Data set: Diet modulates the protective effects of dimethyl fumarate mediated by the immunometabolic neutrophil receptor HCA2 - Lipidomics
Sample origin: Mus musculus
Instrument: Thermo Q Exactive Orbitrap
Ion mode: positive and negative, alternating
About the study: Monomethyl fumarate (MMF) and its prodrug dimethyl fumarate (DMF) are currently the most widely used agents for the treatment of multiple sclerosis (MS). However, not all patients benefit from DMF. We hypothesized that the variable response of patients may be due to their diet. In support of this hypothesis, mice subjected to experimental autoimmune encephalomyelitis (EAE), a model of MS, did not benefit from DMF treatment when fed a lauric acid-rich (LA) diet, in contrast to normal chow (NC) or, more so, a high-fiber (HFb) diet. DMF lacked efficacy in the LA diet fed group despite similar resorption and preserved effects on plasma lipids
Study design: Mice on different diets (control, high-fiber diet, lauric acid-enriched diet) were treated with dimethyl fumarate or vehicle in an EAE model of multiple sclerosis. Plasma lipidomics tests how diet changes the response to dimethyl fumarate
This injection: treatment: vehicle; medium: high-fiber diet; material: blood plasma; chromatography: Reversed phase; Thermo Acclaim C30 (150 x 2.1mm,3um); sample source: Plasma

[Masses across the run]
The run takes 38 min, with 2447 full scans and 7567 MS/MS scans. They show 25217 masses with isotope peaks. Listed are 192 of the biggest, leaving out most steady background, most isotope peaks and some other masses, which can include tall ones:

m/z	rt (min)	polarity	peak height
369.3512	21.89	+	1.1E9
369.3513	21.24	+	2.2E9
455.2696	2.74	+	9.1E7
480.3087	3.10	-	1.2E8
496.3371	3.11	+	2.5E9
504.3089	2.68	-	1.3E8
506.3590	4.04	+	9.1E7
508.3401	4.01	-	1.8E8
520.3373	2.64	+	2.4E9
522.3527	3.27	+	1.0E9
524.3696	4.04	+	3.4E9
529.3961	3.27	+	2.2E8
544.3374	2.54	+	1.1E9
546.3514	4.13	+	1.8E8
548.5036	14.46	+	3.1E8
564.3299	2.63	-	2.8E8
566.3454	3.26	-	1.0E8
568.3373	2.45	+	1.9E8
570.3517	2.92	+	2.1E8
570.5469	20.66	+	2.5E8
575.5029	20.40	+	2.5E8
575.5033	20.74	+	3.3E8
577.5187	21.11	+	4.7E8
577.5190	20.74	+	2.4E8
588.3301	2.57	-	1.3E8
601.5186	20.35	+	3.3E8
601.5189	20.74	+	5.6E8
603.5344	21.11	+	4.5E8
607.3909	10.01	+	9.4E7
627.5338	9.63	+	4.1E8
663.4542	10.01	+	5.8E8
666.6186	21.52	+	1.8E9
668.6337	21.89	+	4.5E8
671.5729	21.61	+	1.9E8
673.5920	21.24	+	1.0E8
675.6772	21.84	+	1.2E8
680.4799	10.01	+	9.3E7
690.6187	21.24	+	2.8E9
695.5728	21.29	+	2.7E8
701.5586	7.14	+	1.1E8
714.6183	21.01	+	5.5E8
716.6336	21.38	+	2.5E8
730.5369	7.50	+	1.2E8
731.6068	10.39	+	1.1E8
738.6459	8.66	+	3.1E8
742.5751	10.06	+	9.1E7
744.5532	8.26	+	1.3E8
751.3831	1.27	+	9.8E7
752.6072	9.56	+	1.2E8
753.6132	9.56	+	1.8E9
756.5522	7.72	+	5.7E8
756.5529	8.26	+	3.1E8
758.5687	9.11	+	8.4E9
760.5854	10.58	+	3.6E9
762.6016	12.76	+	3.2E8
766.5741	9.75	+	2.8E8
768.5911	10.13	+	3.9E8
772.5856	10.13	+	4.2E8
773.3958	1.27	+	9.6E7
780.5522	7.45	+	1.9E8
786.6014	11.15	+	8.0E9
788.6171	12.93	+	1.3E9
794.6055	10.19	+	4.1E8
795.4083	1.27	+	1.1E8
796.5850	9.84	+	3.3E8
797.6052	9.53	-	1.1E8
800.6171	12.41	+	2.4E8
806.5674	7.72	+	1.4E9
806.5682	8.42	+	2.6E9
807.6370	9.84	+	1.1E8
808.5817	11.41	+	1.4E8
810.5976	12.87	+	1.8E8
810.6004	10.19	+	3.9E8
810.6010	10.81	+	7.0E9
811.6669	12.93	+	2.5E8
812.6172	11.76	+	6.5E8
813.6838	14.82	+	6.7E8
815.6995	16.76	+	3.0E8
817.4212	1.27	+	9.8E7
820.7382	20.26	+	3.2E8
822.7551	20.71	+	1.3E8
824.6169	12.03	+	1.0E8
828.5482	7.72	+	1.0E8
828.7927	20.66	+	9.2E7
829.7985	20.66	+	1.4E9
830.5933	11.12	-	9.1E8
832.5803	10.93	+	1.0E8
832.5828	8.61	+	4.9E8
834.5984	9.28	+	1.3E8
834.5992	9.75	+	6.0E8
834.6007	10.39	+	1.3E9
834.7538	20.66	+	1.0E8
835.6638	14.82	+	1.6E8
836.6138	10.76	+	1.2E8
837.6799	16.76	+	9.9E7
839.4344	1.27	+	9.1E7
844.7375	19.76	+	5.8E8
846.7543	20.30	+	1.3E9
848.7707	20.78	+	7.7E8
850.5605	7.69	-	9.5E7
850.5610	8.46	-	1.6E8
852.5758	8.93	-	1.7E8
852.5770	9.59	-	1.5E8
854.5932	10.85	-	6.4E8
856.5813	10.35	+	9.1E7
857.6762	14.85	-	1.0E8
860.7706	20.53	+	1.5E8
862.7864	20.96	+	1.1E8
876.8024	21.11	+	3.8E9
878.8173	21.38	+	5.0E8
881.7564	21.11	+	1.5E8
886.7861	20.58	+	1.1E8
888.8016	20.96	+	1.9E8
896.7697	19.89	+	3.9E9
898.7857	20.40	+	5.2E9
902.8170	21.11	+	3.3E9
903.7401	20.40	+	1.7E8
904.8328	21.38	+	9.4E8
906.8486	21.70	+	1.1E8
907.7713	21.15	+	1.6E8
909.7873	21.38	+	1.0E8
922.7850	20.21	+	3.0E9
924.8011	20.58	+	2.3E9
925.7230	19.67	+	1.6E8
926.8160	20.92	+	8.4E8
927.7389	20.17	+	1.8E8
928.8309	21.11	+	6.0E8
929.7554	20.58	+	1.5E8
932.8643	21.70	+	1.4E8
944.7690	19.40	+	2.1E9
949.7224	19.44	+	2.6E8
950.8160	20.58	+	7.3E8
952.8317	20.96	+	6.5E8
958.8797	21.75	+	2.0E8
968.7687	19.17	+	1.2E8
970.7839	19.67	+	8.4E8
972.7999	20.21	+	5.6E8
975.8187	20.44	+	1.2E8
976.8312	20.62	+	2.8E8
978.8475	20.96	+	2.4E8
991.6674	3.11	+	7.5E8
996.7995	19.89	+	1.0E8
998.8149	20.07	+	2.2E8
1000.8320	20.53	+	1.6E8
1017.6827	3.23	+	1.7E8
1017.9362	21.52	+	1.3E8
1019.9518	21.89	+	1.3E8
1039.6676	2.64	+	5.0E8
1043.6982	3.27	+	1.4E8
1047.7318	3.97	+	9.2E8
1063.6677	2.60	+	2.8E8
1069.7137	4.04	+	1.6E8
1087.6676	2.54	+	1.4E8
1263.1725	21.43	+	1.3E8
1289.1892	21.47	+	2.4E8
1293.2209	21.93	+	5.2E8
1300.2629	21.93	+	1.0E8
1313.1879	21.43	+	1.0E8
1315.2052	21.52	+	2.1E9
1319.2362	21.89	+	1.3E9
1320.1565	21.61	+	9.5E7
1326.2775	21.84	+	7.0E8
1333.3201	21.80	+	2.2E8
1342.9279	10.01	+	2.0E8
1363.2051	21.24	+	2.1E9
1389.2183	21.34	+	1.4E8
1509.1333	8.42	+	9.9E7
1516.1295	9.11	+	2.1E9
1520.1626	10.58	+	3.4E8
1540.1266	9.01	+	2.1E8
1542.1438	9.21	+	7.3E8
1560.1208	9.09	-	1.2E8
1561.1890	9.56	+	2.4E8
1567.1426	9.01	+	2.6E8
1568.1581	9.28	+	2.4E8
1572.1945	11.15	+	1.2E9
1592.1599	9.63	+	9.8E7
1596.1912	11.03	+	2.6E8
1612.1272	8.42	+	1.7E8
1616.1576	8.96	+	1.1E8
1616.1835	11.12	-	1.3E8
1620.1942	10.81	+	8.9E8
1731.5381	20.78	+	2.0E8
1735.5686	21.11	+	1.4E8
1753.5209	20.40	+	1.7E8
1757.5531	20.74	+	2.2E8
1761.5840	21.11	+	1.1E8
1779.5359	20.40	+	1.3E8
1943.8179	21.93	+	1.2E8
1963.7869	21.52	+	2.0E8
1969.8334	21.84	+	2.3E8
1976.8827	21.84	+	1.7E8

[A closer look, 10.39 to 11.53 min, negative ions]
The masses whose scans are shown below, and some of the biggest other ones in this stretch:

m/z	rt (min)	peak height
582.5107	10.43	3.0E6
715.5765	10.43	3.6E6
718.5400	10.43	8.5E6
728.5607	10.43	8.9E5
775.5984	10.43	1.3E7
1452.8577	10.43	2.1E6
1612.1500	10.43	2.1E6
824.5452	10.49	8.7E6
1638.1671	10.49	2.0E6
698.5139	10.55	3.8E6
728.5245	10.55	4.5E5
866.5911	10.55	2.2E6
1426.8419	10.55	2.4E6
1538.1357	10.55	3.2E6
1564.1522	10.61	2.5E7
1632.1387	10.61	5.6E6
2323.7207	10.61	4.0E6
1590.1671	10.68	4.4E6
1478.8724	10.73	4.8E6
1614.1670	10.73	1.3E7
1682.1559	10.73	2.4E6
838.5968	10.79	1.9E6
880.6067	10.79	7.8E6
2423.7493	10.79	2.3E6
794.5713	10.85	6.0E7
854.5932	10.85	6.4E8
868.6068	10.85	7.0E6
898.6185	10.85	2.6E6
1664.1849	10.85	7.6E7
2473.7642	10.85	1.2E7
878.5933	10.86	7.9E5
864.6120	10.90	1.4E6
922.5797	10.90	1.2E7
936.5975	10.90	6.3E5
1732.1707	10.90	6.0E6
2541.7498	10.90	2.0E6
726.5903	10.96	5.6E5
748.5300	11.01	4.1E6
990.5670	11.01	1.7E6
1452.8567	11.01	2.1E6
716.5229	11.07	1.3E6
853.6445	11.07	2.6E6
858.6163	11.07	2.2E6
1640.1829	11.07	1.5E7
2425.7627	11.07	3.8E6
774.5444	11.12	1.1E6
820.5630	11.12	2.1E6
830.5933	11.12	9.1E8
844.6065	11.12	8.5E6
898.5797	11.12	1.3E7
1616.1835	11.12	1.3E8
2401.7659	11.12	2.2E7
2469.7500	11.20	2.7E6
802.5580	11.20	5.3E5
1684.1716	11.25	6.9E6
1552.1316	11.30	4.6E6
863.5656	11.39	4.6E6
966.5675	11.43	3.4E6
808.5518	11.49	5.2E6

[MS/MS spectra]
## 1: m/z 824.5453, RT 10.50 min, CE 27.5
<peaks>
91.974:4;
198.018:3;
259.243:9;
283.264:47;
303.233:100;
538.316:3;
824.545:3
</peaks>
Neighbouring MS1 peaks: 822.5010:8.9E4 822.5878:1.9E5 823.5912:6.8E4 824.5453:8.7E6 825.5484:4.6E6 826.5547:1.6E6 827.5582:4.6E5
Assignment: Ion C45H79NO10P-, likely [M-H]- of C45H80NO10P; structure open. Estimated probability 0.83.
Peak formulas, by exact mass: 259.243 C19H31-; 283.264 C18H35O2-; 303.233 C20H31O2-; 824.545 C45H79NO10P- precursor
Candidates for C45H80NO10P [M-H]-, with the chance of each: CCCCCC=CCC=CCC=CCC=CCCCC(=O)OC(COC(=O)CCCCCCCCCCCCCCCCC)COP(=O)(O)OCCNCC(=O)O: 0.09; CCCCCC=CCC=CCC=CCC=CCCCC(=O)OC(COC(=O)CCCCCCCCCCCCCCCCC)COP(=O)(O)OCCNC(=O)OC (in silico): 0.03; not listed: 0.88

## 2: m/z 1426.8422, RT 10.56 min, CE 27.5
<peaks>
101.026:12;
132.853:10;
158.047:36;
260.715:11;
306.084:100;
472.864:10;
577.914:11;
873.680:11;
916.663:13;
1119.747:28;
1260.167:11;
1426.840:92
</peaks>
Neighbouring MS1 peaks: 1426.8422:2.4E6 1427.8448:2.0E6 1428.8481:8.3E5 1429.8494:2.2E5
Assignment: Ion C69H124N3O27-, likely [M-H]- of C69H125N3O27; structure open. Estimated probability 0.83.
Peak formulas, by exact mass: 101.026 C4H5O3-; 158.047 C6H8NO4-; 306.084 C11H16NO9-; 1426.840 C69H124N3O27- precursor
Candidates for C69H125N3O27 [M-H]-, with the chance of each: CCCCCCCCCCCCCC=CC(O)C(COC1OC(CO)C(OC2OC(CO)C(OC3OC(CO)C(O)C(O)C3NC(C)=O)C(OC3(C(=O)O)CC(O)C(NC(=O)CO)C(C(O)C(O)CO)O3)C2O)C(O)C1O)NC(=O)CCCCCCCCCCCCCCCCCCC: 0.43; not listed: 0.57

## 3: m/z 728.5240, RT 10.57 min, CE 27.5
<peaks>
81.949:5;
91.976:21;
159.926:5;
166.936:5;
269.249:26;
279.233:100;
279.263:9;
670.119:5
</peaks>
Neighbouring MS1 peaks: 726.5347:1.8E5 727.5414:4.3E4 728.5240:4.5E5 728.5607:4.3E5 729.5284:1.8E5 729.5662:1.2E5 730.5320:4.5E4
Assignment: Ion C40H75NO8P-, likely [M-H]- of C40H76NO8P; structure open. Estimated probability 0.71. Class: Glycerophospholipids.
Peak formulas, by exact mass: 269.249 C17H33O2-; 279.233 C18H31O2-

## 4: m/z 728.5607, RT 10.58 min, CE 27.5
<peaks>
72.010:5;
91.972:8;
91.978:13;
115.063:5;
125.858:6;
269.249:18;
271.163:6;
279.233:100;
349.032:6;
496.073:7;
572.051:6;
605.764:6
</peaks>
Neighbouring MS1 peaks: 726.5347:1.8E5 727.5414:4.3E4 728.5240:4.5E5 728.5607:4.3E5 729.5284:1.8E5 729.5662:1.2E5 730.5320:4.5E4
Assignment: Ion C41H79NO7P-, likely [M-H]- of C41H80NO7P; structure open. Estimated probability 0.95. The spectrum may be mixed.
Peak formulas, by exact mass: 72.010 C2H2NO2-; 269.249 C17H33O2-; 279.233 C18H31O2-

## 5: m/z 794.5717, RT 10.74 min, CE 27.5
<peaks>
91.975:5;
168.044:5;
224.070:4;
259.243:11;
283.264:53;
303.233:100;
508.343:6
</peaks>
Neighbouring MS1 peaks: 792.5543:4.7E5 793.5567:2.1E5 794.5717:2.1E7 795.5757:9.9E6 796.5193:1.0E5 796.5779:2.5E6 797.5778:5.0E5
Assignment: Ion C45H81NO8P-, likely [M-H]- of C45H82NO8P; structure open. Estimated probability 0.98. Class: Glycerophospholipids.
Peak formulas, by exact mass: 168.044 C4H11NO4P-; 259.243 C19H31-; 283.264 C18H35O2-; 303.233 C20H31O2-; 508.343 C25H51NO7P-

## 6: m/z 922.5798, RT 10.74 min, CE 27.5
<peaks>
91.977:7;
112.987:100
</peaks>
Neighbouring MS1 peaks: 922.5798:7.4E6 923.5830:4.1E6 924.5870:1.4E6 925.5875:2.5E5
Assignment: Ion formula probably C50H85NO12P-. A better scan would help confirm this.

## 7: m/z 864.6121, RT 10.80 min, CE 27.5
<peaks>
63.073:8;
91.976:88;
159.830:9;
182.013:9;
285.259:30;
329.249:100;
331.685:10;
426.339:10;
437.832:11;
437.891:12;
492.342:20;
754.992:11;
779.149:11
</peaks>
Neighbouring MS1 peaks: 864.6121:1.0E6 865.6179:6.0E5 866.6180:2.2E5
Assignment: Likely the lipid PC O-40:6 (C48H86NO7P, [M+HCOO]-). Estimated probability 0.84.
Peak formulas, by exact mass: 285.259 C21H33-; 329.249 C22H33O2-; 492.342 C29H49O4P-•

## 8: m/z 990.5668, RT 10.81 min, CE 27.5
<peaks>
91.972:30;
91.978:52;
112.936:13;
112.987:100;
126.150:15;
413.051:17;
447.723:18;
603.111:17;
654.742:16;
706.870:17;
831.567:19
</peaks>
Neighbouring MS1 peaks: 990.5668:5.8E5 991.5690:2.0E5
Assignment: Ion formula probably C51H86NNaO14P-. Another ion of the same compound would help confirm this. Some main peaks are unassigned, so the spectrum may be mixed.

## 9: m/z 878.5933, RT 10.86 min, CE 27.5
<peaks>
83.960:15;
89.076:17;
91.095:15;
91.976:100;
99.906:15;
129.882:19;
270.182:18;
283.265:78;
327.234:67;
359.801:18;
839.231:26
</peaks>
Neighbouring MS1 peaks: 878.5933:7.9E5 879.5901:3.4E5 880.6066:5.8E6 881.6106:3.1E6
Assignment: A weak lead: PC 40:6, C48H84NO8P, [M+HCOO]-. Estimated probability 0.51.
Peak formulas, by exact mass: 283.265 C18H35O2-; 327.234 C22H31O2-

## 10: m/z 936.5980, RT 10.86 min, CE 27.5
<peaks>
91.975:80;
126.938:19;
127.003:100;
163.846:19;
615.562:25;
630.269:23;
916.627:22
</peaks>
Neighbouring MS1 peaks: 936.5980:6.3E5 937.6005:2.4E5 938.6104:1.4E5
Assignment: Ion formula probably C49H88NNaO12P-. Another ion of the same compound would help confirm this. Estimated probability 0.65.
Peak formulas, by exact mass: 127.003 C3H4NaO4-

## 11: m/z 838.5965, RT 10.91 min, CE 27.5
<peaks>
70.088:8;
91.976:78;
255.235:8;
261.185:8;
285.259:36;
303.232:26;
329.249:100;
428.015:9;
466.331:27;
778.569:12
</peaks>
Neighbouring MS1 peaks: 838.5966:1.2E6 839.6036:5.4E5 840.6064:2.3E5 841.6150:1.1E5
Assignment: A weak lead: PC O-38:5, C46H84NO7P, [M+HCOO]-. Estimated probability 0.55.
Peak formulas, by exact mass: 255.235 C16H31O2-; 285.259 C21H33-; 329.249 C22H33O2-; 466.331 C23H49NO6P-

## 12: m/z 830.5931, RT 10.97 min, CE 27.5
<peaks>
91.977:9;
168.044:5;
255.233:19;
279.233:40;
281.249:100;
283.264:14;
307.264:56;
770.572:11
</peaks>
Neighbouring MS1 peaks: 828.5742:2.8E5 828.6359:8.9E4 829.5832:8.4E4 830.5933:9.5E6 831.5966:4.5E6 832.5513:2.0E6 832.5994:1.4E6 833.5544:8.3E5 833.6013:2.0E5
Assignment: PC 18:1_18:1, C44H84NO8P, [M+HCOO]-; phosphatidylcholine by its class-specific fragments.
Peak formulas, by exact mass: 168.044 C4H11NO4P-; 255.233 C16H31O2-; 279.233 C18H31O2-; 281.249 C18H33O2-; 283.264 C18H35O2-; 307.264 C20H35O2-; 770.572 C43H81NO8P-

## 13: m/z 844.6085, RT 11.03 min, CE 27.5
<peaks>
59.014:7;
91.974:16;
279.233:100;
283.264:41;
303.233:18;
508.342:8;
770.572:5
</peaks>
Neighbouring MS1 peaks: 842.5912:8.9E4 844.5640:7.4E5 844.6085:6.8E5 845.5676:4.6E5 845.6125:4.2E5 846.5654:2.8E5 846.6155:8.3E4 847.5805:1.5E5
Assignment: A weak lead: PC 36:2, C44H84NO8P, [M+CH3COO]-. Estimated probability 0.66. The spectrum may be mixed.
Peak formulas, by exact mass: 59.014 C2H3O2-; 279.233 C18H31O2-; 283.264 C18H35O2-; 303.233 C20H31O2-; 508.342 C25H51NO7P-; 770.572 C43H81NO8P-

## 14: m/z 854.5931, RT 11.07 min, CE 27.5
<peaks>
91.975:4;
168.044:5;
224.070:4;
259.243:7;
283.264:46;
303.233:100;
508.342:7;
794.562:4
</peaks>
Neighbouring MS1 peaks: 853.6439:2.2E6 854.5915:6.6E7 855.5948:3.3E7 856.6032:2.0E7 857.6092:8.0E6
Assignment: [M+HCOO]- of PC 38:4, C46H84NO8P. Estimated probability 0.98.
Peak formulas, by exact mass: 168.044 C4H11NO4P-; 259.243 C19H31-; 283.264 C18H35O2-; 303.233 C20H31O2-; 508.342 C25H51NO7P-

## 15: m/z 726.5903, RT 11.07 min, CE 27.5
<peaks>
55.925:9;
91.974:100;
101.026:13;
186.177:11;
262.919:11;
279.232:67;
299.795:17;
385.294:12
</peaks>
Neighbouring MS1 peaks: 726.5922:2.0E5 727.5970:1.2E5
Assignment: Ion formula probably C42H80NO8-. Estimated probability 0.71.
Peak formulas, by exact mass: 101.026 C4H5O3-; 279.232 C18H31O2-; 385.294 C29H37-

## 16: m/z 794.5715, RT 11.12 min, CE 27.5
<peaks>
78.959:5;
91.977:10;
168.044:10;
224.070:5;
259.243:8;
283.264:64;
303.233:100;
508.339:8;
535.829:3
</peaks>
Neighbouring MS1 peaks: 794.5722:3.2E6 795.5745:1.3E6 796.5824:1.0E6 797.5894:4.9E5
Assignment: Ion C45H81NO8P-, likely [M-H]- of C45H82NO8P; structure open. Estimated probability 0.98. Class: Glycerophospholipids.
Peak formulas, by exact mass: 78.959 O3P-; 168.044 C4H11NO4P-; 224.070 C7H15NO5P-; 259.243 C19H31-; 283.264 C18H35O2-; 303.233 C20H31O2-; 508.339 C25H51NO7P-

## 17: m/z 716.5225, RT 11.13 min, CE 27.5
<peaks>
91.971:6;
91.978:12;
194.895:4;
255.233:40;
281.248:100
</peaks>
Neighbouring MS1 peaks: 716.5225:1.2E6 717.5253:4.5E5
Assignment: Ion C39H75NO8P-, likely [M-H]- of C39H76NO8P; structure open. Estimated probability 0.97.
Peak formulas, by exact mass: 255.233 C16H31O2-; 281.248 C18H33O2-

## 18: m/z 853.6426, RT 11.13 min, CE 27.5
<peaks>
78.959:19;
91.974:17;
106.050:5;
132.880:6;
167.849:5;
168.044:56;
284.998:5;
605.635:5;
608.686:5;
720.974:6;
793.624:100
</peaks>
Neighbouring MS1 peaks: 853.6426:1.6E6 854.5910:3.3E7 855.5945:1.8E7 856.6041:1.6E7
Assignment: Likely the lipid SM 42:4;O2 (C47H89N2O6P, [M+HCOO]-). Estimated probability 0.87.
Peak formulas, by exact mass: 78.959 O3P-; 106.050 C3H8NO3-; 168.044 C4H11NO4P-; 605.635 C40H81N2O-; 793.624 C46H86N2O6P-

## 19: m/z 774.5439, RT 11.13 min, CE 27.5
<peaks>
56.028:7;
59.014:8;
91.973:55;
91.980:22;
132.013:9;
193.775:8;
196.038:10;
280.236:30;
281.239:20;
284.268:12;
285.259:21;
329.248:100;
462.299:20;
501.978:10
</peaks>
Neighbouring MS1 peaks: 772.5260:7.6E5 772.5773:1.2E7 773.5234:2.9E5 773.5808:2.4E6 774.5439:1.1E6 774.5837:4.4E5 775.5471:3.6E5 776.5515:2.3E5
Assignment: Ion C45H77NO7P-, likely [M-H]- of C45H78NO7P; structure open. Estimated probability 0.88.
Peak formulas, by exact mass: 59.014 C2H3O2-; 196.038 C5H11NO5P-; 285.259 C21H33-; 329.248 C22H33O2-; 462.299 C23H45NO6P-

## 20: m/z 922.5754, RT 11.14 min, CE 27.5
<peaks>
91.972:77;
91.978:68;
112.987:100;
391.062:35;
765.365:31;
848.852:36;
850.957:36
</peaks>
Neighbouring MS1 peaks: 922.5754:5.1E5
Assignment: Comes out with scan 14, and the two masses fit one molecule, C46H84NO8P, as [M+HCOO]- there and [M+HCOO+HCOONa]- here. The ion is then C48H86NNaO12P-.

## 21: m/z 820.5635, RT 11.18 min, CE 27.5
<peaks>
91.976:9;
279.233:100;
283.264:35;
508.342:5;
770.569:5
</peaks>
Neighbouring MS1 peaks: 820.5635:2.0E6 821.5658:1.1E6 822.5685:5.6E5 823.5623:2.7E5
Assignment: This mass peaks at the same time as that of scan 12, and together they fit one molecule, C44H84NO8P, as [M+HCOO]- there and [M+Cl]- here. A weak lead: PC 36:2, C44H84NO8P, [M+Cl]-. Estimated probability 0.67.
Peak formulas, by exact mass: 279.233 C18H31O2-; 283.264 C18H35O2-

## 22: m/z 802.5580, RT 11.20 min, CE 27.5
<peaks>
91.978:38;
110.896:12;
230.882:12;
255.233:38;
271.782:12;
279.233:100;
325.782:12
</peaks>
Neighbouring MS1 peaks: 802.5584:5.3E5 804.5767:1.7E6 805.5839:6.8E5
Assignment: A weak lead: PE 36:2, C41H78NO8P, [M+CH3COO]-. Another ion of the same compound would help confirm this. Estimated probability 0.54.
Peak formulas, by exact mass: 255.233 C16H31O2-; 279.233 C18H31O2-

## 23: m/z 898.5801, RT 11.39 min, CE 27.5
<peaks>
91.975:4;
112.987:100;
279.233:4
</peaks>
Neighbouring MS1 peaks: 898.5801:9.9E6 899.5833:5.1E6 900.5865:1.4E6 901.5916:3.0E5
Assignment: This mass peaks at the same time as that of scan 12, and together they fit one molecule, C44H84NO8P, as [M+HCOO]- there and [M+HCOO+HCOONa]- here. The ion is then C46H86NNaO12P-.
Peak formulas, by exact mass: 112.987 C2H2NaO4-

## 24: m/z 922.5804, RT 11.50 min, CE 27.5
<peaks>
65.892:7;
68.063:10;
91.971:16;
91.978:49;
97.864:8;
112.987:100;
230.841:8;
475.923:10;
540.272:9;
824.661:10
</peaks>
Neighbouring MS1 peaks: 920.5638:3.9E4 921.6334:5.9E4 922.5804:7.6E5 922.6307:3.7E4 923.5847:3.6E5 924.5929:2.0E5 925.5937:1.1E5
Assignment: This mass peaks at the same time as that of scan 14, and together they fit one molecule, C46H84NO8P, as [M+HCOO]- there and [M+HCOO+HCOONa]- here. That would make the ion C48H86NNaO12P-.
Peak formulas, by exact mass: 112.987 C4HO4-

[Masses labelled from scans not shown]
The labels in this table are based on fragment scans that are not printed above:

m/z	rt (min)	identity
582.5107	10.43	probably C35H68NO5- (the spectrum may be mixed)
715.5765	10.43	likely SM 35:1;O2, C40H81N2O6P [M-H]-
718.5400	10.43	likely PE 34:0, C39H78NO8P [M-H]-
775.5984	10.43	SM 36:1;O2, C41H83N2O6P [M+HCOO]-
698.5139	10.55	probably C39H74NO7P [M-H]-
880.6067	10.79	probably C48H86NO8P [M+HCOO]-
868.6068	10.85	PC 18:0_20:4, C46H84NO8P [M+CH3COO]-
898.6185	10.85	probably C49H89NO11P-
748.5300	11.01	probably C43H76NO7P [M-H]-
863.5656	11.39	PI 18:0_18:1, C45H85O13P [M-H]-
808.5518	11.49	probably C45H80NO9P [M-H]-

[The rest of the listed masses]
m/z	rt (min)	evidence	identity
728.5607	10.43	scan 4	probably C41H80NO7P [M-H]- (the spectrum may be mixed)
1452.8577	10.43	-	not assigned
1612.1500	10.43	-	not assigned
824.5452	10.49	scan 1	probably C45H80NO10P [M-H]-
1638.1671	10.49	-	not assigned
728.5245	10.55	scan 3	probably C40H76NO8P [M-H]-
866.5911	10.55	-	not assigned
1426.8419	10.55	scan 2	probably C69H125N3O27 [M-H]-
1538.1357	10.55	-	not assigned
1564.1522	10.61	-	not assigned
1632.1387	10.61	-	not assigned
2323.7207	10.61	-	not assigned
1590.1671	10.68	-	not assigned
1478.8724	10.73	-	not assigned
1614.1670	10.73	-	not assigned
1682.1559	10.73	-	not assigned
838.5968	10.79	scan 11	tentatively PC O-38:5, C46H84NO7P [M+HCOO]-
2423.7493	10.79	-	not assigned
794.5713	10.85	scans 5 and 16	probably C45H82NO8P [M-H]-
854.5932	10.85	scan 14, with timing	probably [M+HCOO]- of the molecule that gives 868.6068 (PC 18:0_20:4)
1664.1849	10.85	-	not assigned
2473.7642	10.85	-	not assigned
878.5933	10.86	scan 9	tentatively PC 40:6, C48H84NO8P [M+HCOO]-
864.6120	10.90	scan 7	likely PC O-40:6, C48H86NO7P [M+HCOO]-
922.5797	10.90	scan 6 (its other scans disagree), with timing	tentatively C50H85NO12P-, though it may just be [M+HCOO+HCOONa]- of the molecule that gives 854.5932 (PC 38:4)
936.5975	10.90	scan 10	tentatively C49H88NNaO12P-
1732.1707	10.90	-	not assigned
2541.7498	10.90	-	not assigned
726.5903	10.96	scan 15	tentatively C42H80NO8-
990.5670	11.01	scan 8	tentatively C51H86NNaO14P- (the spectrum may be mixed)
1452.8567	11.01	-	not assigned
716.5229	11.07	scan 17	probably C39H76NO8P [M-H]-
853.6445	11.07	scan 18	likely SM 42:4;O2, C47H89N2O6P [M+HCOO]-
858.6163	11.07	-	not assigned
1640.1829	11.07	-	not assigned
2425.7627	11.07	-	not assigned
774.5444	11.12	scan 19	probably C45H78NO7P [M-H]-
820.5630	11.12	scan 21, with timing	probably [M+Cl]- of the molecule that gives 830.5933 (PC 18:1_18:1)
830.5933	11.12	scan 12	PC 18:1_18:1, C44H84NO8P [M+HCOO]-
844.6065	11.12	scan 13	tentatively PC 36:2, C44H84NO8P [M+CH3COO]- (the spectrum may be mixed)
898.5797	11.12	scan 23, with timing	probably [M+HCOO+HCOONa]- of the molecule that gives 830.5933 (PC 18:1_18:1)
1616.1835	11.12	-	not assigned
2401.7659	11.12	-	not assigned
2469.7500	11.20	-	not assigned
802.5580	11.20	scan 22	tentatively PE 36:2, C41H78NO8P [M+CH3COO]-
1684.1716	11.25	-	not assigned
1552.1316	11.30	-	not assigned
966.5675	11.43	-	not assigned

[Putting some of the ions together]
- At 10.85 min, 2 masses probably come from one molecule, PC 18:0_20:4 (C46H84NO8P): 868.6068 [M+CH3COO]- and 854.5932 [M+HCOO]-.
- At 11.12 min, 3 masses probably come from one molecule, PC 18:1_18:1 (C44H84NO8P): 830.5933 [M+HCOO]-, 820.5630 [M+Cl]- and 898.5797 [M+HCOO+HCOONa]-.